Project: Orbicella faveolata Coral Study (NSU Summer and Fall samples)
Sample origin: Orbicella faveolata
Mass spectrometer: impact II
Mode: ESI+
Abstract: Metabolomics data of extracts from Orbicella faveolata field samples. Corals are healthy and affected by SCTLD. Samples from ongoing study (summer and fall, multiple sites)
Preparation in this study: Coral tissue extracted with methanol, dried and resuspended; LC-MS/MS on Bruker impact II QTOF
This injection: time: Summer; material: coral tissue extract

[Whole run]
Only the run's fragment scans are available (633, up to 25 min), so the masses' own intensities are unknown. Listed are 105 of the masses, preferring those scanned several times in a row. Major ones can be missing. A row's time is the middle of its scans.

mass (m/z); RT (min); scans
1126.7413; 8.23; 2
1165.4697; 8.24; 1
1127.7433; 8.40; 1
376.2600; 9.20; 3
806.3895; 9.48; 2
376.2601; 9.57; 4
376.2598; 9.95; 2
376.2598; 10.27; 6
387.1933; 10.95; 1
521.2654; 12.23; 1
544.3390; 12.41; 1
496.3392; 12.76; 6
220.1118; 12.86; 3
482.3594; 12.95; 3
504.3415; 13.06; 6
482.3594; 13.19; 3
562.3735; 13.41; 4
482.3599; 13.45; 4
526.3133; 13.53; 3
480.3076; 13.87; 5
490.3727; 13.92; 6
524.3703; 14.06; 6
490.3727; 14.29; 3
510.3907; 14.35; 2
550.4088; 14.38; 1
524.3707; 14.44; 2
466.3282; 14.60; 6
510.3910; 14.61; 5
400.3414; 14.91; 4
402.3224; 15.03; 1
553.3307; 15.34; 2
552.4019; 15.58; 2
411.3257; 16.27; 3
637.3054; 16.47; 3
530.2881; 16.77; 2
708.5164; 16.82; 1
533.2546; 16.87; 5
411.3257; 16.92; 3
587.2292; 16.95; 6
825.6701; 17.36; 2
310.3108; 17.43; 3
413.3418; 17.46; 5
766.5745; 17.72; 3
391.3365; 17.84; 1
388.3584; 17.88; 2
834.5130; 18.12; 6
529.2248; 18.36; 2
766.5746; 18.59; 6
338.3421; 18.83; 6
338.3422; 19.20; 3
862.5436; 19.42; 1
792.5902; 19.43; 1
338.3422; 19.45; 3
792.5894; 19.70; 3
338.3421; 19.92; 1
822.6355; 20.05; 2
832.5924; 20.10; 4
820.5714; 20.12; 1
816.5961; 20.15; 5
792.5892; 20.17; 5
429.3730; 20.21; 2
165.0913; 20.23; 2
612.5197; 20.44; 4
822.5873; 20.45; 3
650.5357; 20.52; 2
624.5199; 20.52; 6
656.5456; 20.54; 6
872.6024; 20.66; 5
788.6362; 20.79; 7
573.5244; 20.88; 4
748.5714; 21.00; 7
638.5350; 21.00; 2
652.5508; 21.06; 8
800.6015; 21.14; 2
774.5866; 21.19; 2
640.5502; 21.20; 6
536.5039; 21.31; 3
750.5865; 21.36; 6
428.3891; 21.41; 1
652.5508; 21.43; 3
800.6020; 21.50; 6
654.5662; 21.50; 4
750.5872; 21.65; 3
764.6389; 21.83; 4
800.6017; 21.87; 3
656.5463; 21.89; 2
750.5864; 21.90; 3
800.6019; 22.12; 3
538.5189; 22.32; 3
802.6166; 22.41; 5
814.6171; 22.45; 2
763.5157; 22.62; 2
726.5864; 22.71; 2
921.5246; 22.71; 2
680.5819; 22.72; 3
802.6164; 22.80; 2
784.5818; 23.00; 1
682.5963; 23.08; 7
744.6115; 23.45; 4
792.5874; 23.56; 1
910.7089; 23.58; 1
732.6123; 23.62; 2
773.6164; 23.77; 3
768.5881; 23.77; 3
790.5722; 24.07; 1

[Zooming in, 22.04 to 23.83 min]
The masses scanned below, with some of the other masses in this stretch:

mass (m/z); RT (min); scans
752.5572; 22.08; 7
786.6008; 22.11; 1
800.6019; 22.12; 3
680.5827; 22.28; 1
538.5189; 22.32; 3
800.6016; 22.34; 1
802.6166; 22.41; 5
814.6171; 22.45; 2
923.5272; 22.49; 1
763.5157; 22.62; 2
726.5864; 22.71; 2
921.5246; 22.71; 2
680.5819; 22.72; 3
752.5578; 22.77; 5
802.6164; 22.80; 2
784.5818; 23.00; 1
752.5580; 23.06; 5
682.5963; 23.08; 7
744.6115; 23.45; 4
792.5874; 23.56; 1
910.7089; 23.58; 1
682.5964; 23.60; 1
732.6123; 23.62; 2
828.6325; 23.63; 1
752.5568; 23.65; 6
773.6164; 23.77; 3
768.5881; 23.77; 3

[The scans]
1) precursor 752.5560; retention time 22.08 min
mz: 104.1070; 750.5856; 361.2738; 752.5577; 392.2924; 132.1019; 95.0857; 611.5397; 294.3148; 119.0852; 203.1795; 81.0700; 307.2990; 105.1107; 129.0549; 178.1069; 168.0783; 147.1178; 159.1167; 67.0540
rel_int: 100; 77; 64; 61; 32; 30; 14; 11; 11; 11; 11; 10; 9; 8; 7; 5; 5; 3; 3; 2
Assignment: Likely formula C43H78NO7P ([M+H]+, ion C43H79NO7P+). (p = 0.97). Class: Glycerophospholipids.
Fragment ions: m/z 81.0700 C6H9+ | m/z 95.0857 C7H11+ | m/z 104.1070 C5H14NO+ | m/z 119.0852 C9H11+ | m/z 129.0549 C6H9O3+ | m/z 132.1019 C6H14NO2+ | m/z 168.0783 C5H15NO3P+ | m/z 178.1069 C7H16NO4+ | m/z 203.1795 C15H23+ | m/z 294.3148 C20H40N+ | m/z 307.2990 C21H39O+ | m/z 361.2738 C23H37O3+ | m/z 392.2924 C20H43NO4P+ | m/z 611.5397 C41H71O3+ | m/z 752.5577 C43H79NO7P+ (precursor)

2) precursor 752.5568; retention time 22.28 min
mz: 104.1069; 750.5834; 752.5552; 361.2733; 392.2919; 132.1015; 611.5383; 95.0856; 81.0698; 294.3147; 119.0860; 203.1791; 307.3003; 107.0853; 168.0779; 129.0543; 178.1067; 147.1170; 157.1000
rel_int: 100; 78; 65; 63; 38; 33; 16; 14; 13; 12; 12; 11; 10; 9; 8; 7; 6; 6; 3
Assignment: Likely formula C43H78NO7P ([M+H]+, ion C43H79NO7P+). (p = 0.97). Class: Glycerophospholipids.
Fragment ions: m/z 81.0698 C6H9+ | m/z 95.0856 C7H11+ | m/z 104.1069 C5H14NO+ | m/z 107.0853 C8H11+ | m/z 119.0860 C9H11+ | m/z 129.0543 C6H9O3+ | m/z 132.1015 C6H14NO2+ | m/z 147.1170 C11H15+ | m/z 168.0779 C5H15NO3P+ | m/z 178.1067 C7H16NO4+ | m/z 203.1791 C15H23+ | m/z 294.3147 C20H40N+ | m/z 307.3003 C21H39O+ | m/z 361.2733 C23H37O3+ | m/z 392.2919 C20H43NO4P+ | m/z 611.5383 C41H71O3+ | m/z 752.5552 C43H79NO7P+ (precursor)

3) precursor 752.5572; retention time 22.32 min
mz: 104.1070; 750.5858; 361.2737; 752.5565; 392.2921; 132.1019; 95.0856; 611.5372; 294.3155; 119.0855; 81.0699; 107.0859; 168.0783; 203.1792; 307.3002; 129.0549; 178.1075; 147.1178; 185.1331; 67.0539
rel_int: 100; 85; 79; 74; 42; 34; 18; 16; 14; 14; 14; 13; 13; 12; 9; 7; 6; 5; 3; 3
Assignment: Likely formula C43H78NO7P ([M+H]+, ion C43H79NO7P+). (p = 0.97). Class: Glycerophospholipids.
Fragment ions: m/z 81.0699 C6H9+ | m/z 95.0856 C7H11+ | m/z 104.1070 C5H14NO+ | m/z 107.0859 C8H11+ | m/z 119.0855 C9H11+ | m/z 129.0549 C6H9O3+ | m/z 132.1019 C6H14NO2+ | m/z 147.1178 C11H15+ | m/z 168.0783 C5H15NO3P+ | m/z 178.1075 C7H16NO4+ | m/z 203.1792 C15H23+ | m/z 294.3155 C20H40N+ | m/z 307.3002 C21H39O+ | m/z 361.2737 C23H37O3+ | m/z 392.2921 C20H43NO4P+ | m/z 611.5372 C41H71O3+ | m/z 752.5565 C43H79NO7P+ (precursor)

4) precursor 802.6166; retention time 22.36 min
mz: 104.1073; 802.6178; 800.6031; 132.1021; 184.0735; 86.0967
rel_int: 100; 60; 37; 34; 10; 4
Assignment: Likely formula C48H83NO8 ([M+H]+, ion C48H84NO8+). (p = 0.96). Class: Glycerolipids.
Fragment ions: m/z 86.0967 C5H12N+ | m/z 104.1073 C5H14NO+ | m/z 132.1021 C6H14NO2+ | m/z 802.6178 C48H84NO8+ (precursor)

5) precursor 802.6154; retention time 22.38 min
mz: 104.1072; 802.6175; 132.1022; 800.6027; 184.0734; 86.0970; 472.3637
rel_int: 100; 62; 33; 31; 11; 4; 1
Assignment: Likely formula C48H83NO8 ([M+H]+, ion C48H84NO8+). (p = 0.96). Class: Glycerolipids.
Fragment ions: m/z 86.0970 C5H12N+ | m/z 104.1072 C5H14NO+ | m/z 132.1022 C6H14NO2+ | m/z 802.6175 C48H84NO8+ (precursor)

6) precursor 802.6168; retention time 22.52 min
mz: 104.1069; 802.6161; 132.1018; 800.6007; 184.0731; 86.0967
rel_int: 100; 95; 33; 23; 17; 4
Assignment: Likely formula C48H83NO8 ([M+H]+, ion C48H84NO8+). (p = 0.95). Class: Glycerolipids.
Fragment ions: m/z 86.0967 C5H12N+ | m/z 104.1069 C5H14NO+ | m/z 132.1018 C6H14NO2+ | m/z 802.6161 C48H84NO8+ (precursor)

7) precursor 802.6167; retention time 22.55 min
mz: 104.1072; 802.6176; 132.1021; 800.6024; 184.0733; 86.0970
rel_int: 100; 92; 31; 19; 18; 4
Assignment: Likely formula C48H83NO8 ([M+H]+, ion C48H84NO8+). (p = 0.95). Class: Glycerolipids.
Fragment ions: m/z 104.1072 C5H14NO+ | m/z 132.1021 C6H14NO2+ | m/z 802.6176 C48H84NO8+ (precursor)

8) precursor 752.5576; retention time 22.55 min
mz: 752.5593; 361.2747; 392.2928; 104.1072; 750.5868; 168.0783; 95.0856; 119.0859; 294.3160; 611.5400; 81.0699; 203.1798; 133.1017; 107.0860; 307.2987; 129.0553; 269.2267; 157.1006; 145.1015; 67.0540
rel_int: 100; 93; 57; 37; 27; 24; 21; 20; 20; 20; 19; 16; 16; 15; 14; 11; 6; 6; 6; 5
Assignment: Likely formula C43H78NO7P ([M+H]+, ion C43H79NO7P+). (p = 0.97). Class: Glycerophospholipids.
Fragment ions: m/z 67.0540 C5H7+ | m/z 81.0699 C6H9+ | m/z 95.0856 C7H11+ | m/z 104.1072 C5H14NO+ | m/z 107.0860 C8H11+ | m/z 119.0859 C9H11+ | m/z 129.0553 C6H9O3+ | m/z 133.1017 C10H13+ | m/z 145.1015 C11H13+ | m/z 157.1006 C12H13+ | m/z 168.0783 C5H15NO3P+ | m/z 203.1798 C15H23+ | m/z 269.2267 C20H29+ | m/z 294.3160 C20H40N+ | m/z 307.2987 C21H39O+ | m/z 361.2747 C23H37O3+ | m/z 392.2928 C20H43NO4P+ | m/z 611.5400 C41H71O3+ | m/z 752.5593 C43H79NO7P+ (precursor)

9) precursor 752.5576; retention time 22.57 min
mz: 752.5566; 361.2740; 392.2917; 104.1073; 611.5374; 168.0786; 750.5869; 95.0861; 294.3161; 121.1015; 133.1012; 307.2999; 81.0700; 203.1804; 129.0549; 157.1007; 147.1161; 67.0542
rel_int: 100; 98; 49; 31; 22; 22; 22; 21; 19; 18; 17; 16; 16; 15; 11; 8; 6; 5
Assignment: Likely formula C43H78NO7P ([M+H]+, ion C43H79NO7P+). (p = 0.96). Class: Glycerophospholipids.
Fragment ions: m/z 67.0542 C5H7+ | m/z 81.0700 C6H9+ | m/z 95.0861 C7H11+ | m/z 104.1073 C5H14NO+ | m/z 121.1015 C9H13+ | m/z 129.0549 C6H9O3+ | m/z 133.1012 C10H13+ | m/z 147.1161 C11H15+ | m/z 157.1007 C12H13+ | m/z 168.0786 C5H15NO3P+ | m/z 203.1804 C15H23+ | m/z 294.3161 C20H40N+ | m/z 307.2999 C21H39O+ | m/z 361.2740 C23H37O3+ | m/z 392.2917 C20H43NO4P+ | m/z 611.5374 C41H71O3+ | m/z 752.5566 C43H79NO7P+ (precursor)

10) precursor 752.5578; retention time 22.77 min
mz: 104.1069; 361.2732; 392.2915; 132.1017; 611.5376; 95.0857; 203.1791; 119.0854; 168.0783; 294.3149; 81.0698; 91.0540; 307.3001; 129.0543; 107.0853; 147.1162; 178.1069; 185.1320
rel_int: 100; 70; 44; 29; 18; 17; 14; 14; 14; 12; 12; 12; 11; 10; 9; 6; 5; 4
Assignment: Likely formula C43H78NO7P ([M+H]+, ion C43H79NO7P+). (p = 0.97). Class: Glycerophospholipids.
Fragment ions: m/z 81.0698 C6H9+ | m/z 91.0540 C7H7+ | m/z 95.0857 C7H11+ | m/z 104.1069 C5H14NO+ | m/z 107.0853 C8H11+ | m/z 119.0854 C9H11+ | m/z 129.0543 C6H9O3+ | m/z 132.1017 C6H14NO2+ | m/z 147.1162 C11H15+ | m/z 168.0783 C5H15NO3P+ | m/z 178.1069 C7H16NO4+ | m/z 203.1791 C15H23+ | m/z 294.3149 C20H40N+ | m/z 307.3001 C21H39O+ | m/z 361.2732 C23H37O3+ | m/z 392.2915 C20H43NO4P+ | m/z 611.5376 C41H71O3+

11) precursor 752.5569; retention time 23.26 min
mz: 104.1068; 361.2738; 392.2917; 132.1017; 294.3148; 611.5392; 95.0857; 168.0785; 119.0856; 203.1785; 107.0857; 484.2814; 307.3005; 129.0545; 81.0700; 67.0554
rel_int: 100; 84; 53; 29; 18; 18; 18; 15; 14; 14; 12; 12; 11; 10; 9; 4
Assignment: Likely formula C43H78NO7P ([M+H]+, ion C43H79NO7P+). (p = 0.98). Class: Glycerophospholipids.
Fragment ions: m/z 81.0700 C6H9+ | m/z 95.0857 C7H11+ | m/z 104.1068 C5H14NO+ | m/z 107.0857 C8H11+ | m/z 119.0856 C9H11+ | m/z 129.0545 C6H9O3+ | m/z 132.1017 C6H14NO2+ | m/z 168.0785 C5H15NO3P+ | m/z 203.1785 C15H23+ | m/z 294.3148 C20H40N+ | m/z 307.3005 C21H39O+ | m/z 361.2738 C23H37O3+ | m/z 392.2917 C20H43NO4P+ | m/z 484.2814 C25H43NO6P+ | m/z 611.5392 C41H71O3+

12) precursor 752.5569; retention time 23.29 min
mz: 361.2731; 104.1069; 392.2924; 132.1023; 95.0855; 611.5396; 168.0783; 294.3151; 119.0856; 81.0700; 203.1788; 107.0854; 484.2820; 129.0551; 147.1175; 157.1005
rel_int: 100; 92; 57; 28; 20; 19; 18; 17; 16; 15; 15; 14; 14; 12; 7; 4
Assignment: Likely formula C43H78NO7P ([M+H]+, ion C43H79NO7P+). (p = 0.98). Class: Glycerophospholipids.
Fragment ions: m/z 81.0700 C6H9+ | m/z 95.0855 C7H11+ | m/z 104.1069 C5H14NO+ | m/z 107.0854 C8H11+ | m/z 119.0856 C9H11+ | m/z 129.0551 C6H9O3+ | m/z 132.1023 C6H14NO2+ | m/z 147.1175 C11H15+ | m/z 157.1005 C12H13+ | m/z 168.0783 C5H15NO3P+ | m/z 203.1788 C15H23+ | m/z 294.3151 C20H40N+ | m/z 361.2731 C23H37O3+ | m/z 392.2924 C20H43NO4P+ | m/z 484.2820 C25H43NO6P+ | m/z 611.5396 C41H71O3+

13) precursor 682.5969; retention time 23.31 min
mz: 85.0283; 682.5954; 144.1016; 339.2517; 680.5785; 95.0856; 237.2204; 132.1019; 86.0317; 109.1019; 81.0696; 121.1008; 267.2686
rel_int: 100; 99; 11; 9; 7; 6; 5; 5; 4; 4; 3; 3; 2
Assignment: Formula only (level 4): ion C41H80NO6+; adduct uncertain.
Fragment ions: m/z 85.0283 C4H5O2+ | m/z 95.0856 C7H11+ | m/z 237.2204 C16H29O+ | m/z 339.2517 C20H35O4+ | m/z 682.5954 C41H80NO6+ (precursor)

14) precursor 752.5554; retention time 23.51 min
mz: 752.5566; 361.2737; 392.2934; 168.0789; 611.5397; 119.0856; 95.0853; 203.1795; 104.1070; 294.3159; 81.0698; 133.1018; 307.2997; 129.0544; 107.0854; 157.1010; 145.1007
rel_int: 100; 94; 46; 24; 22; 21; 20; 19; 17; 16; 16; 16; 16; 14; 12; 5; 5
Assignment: Likely formula C43H78NO7P ([M+H]+, ion C43H79NO7P+). (p = 0.98). Class: Glycerophospholipids.
Fragment ions: m/z 81.0698 C6H9+ | m/z 95.0853 C7H11+ | m/z 104.1070 C5H14NO+ | m/z 107.0854 C8H11+ | m/z 119.0856 C9H11+ | m/z 129.0544 C6H9O3+ | m/z 133.1018 C10H13+ | m/z 145.1007 C11H13+ | m/z 157.1010 C12H13+ | m/z 168.0789 C5H15NO3P+ | m/z 203.1795 C15H23+ | m/z 294.3159 C20H40N+ | m/z 307.2997 C21H39O+ | m/z 361.2737 C23H37O3+ | m/z 611.5397 C41H71O3+ | m/z 752.5566 C43H79NO7P+ (precursor)

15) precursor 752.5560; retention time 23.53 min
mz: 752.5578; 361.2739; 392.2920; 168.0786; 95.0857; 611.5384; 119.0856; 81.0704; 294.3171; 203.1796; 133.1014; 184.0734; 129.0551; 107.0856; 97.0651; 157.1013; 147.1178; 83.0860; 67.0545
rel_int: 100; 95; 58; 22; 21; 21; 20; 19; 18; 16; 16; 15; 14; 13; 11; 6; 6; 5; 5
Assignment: Composition C43H79NO7P+; not identified further. (p = 1.00). Class: Glycerophospholipids.
Fragment ions: m/z 67.0545 C5H7+ | m/z 81.0704 C6H9+ | m/z 83.0860 C6H11+ | m/z 95.0857 C7H11+ | m/z 97.0651 C6H9O+ | m/z 107.0856 C8H11+ | m/z 119.0856 C9H11+ | m/z 129.0551 C6H9O3+ | m/z 133.1014 C10H13+ | m/z 147.1178 C11H15+ | m/z 157.1013 C12H13+ | m/z 168.0786 C5H15NO3P+ | m/z 203.1796 C15H23+ | m/z 294.3171 C20H40N+ | m/z 361.2739 C23H37O3+ | m/z 392.2920 C20H43NO4P+ | m/z 611.5384 C41H71O3+ | m/z 752.5578 C43H79NO7P+ (precursor)

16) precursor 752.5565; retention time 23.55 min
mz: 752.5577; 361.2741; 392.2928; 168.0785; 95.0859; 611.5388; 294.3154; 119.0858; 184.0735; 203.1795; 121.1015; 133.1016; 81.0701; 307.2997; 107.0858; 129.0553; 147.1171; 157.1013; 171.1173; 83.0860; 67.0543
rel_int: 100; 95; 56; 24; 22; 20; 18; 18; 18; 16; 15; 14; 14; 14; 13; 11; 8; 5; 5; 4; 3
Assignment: Composition C43H79NO7P+; not identified further. (p = 1.00). Class: Glycerophospholipids.
Fragment ions: m/z 81.0701 C6H9+ | m/z 83.0860 C6H11+ | m/z 95.0859 C7H11+ | m/z 107.0858 C8H11+ | m/z 119.0858 C9H11+ | m/z 121.1015 C9H13+ | m/z 129.0553 C6H9O3+ | m/z 133.1016 C10H13+ | m/z 147.1171 C11H15+ | m/z 157.1013 C12H13+ | m/z 168.0785 C5H15NO3P+ | m/z 171.1173 C13H15+ | m/z 203.1795 C15H23+ | m/z 294.3154 C20H40N+ | m/z 307.2997 C21H39O+ | m/z 361.2741 C23H37O3+ | m/z 392.2928 C20H43NO4P+ | m/z 611.5388 C41H71O3+ | m/z 752.5577 C43H79NO7P+ (precursor)

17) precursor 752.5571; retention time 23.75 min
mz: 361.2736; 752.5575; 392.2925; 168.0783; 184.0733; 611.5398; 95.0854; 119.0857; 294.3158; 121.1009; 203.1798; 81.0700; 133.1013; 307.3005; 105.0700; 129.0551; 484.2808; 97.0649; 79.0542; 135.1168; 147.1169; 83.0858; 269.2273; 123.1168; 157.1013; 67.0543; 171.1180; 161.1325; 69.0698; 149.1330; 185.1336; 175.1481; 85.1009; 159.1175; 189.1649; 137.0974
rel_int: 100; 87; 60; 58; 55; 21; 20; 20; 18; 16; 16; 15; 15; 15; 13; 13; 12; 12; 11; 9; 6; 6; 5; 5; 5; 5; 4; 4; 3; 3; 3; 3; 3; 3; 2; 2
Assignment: Composition C43H79NO7P+; not identified further. (p = 1.00). Class: Glycerophospholipids.
Fragment ions: m/z 67.0543 C5H7+ | m/z 79.0542 C6H7+ | m/z 81.0700 C6H9+ | m/z 83.0858 C6H11+ | m/z 95.0854 C7H11+ | m/z 97.0649 C6H9O+ | m/z 105.0700 C8H9+ | m/z 119.0857 C9H11+ | m/z 121.1009 C9H13+ | m/z 123.1168 C9H15+ | m/z 129.0551 C6H9O3+ | m/z 133.1013 C10H13+ | m/z 135.1168 C10H15+ | m/z 147.1169 C11H15+ | m/z 157.1013 C12H13+ | m/z 168.0783 C5H15NO3P+ | m/z 171.1180 C13H15+ | m/z 203.1798 C15H23+ | m/z 269.2273 C20H29+ | m/z 294.3158 C20H40N+ | m/z 307.3005 C21H39O+ | m/z 361.2736 C23H37O3+ | m/z 392.2925 C20H43NO4P+ | m/z 484.2808 C25H43NO6P+ | m/z 611.5398 C41H71O3+ | m/z 752.5575 C43H79NO7P+ (precursor)

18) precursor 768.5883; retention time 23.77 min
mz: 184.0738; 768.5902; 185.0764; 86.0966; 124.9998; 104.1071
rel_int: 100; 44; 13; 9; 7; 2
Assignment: [M+H]+ of PC O-36:4, C44H82NO7P (rule-based lipid annotation).
Fragment ions: m/z 86.0966 C5H12N+ | m/z 124.9998 C2H6O4P+ | m/z 768.5902 C44H83NO7P+ (precursor)

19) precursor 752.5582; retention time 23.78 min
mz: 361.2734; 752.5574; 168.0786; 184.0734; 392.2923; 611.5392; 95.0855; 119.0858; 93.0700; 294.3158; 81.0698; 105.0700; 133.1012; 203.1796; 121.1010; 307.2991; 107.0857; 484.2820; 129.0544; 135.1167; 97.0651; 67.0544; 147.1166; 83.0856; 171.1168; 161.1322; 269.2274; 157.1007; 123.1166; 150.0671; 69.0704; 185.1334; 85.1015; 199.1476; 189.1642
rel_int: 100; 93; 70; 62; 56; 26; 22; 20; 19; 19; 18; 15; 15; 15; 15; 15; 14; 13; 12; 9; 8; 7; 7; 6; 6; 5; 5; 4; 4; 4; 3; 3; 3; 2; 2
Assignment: Composition C43H79NO7P+; not identified further. (p = 1.00). Class: Glycerophospholipids.
Fragment ions: m/z 67.0544 C5H7+ | m/z 81.0698 C6H9+ | m/z 83.0856 C6H11+ | m/z 93.0700 C7H9+ | m/z 95.0855 C7H11+ | m/z 97.0651 C6H9O+ | m/z 105.0700 C8H9+ | m/z 107.0857 C8H11+ | m/z 119.0858 C9H11+ | m/z 121.1010 C9H13+ | m/z 129.0544 C6H9O3+ | m/z 133.1012 C10H13+ | m/z 135.1167 C10H15+ | m/z 147.1166 C11H15+ | m/z 161.1322 C12H17+ | m/z 168.0786 C5H15NO3P+ | m/z 171.1168 C13H15+ | m/z 203.1796 C15H23+ | m/z 269.2274 C20H29+ | m/z 294.3158 C20H40N+ | m/z 307.2991 C21H39O+ | m/z 361.2734 C23H37O3+ | m/z 392.2923 C20H43NO4P+ | m/z 484.2820 C25H43NO6P+ | m/z 611.5392 C41H71O3+ | m/z 752.5574 C43H79NO7P+ (precursor)

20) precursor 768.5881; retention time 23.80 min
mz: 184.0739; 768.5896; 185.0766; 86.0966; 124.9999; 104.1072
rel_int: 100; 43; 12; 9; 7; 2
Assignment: [M+H]+ of PC O-36:4, C44H82NO7P (rule-based lipid annotation). Sum composition; the individual chains are not resolved.
Fragment ions: m/z 86.0966 C5H12N+ | m/z 124.9999 C2H6O4P+ | m/z 768.5896 C44H83NO7P+ (precursor)

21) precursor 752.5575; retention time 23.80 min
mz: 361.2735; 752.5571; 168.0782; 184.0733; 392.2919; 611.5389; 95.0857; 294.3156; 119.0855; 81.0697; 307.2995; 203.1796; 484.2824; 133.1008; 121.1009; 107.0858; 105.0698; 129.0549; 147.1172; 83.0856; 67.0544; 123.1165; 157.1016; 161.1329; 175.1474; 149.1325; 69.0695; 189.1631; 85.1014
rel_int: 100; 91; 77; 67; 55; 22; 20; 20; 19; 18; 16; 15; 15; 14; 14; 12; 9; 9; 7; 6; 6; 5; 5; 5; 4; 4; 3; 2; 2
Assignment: Composition C43H79NO7P+; not identified further. (p = 1.00). Class: Glycerophospholipids.
Fragment ions: m/z 67.0544 C5H7+ | m/z 81.0697 C6H9+ | m/z 83.0856 C6H11+ | m/z 95.0857 C7H11+ | m/z 105.0698 C8H9+ | m/z 107.0858 C8H11+ | m/z 119.0855 C9H11+ | m/z 121.1009 C9H13+ | m/z 123.1165 C9H15+ | m/z 129.0549 C6H9O3+ | m/z 133.1008 C10H13+ | m/z 147.1172 C11H15+ | m/z 157.1016 C12H13+ | m/z 161.1329 C12H17+ | m/z 168.0782 C5H15NO3P+ | m/z 203.1796 C15H23+ | m/z 294.3156 C20H40N+ | m/z 307.2995 C21H39O+ | m/z 361.2735 C23H37O3+ | m/z 392.2919 C20H43NO4P+ | m/z 484.2824 C25H43NO6P+ | m/z 611.5389 C41H71O3+ | m/z 752.5571 C43H79NO7P+ (precursor)

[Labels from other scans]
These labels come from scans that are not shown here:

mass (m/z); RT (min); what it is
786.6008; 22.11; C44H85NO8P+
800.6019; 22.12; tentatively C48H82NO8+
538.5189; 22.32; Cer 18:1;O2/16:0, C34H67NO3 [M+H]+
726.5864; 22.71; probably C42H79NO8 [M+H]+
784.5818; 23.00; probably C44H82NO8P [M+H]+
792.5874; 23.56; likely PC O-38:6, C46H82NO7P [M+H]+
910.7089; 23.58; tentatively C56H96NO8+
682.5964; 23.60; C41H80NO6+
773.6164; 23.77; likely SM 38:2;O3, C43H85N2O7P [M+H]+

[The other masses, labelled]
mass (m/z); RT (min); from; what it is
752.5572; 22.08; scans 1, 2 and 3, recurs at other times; probably C43H78NO7P [M+H]+ (perhaps background, or a peak's tail)
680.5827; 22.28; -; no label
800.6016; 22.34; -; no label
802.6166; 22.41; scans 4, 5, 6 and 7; probably C48H83NO8 [M+H]+
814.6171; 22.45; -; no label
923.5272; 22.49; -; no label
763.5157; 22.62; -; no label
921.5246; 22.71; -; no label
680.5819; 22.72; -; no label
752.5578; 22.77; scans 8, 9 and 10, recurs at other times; probably C43H78NO7P [M+H]+ (perhaps background, or a peak's tail)
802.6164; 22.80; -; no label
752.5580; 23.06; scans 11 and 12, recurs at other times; probably C43H78NO7P [M+H]+ (perhaps background, or a peak's tail)
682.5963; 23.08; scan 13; C41H80NO6+
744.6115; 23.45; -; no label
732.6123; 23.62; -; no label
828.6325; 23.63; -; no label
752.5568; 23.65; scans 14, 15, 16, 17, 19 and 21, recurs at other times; probably C43H78NO7P [M+H]+ (perhaps background, or a peak's tail)
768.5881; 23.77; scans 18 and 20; PC O-36:4, C44H82NO7P [M+H]+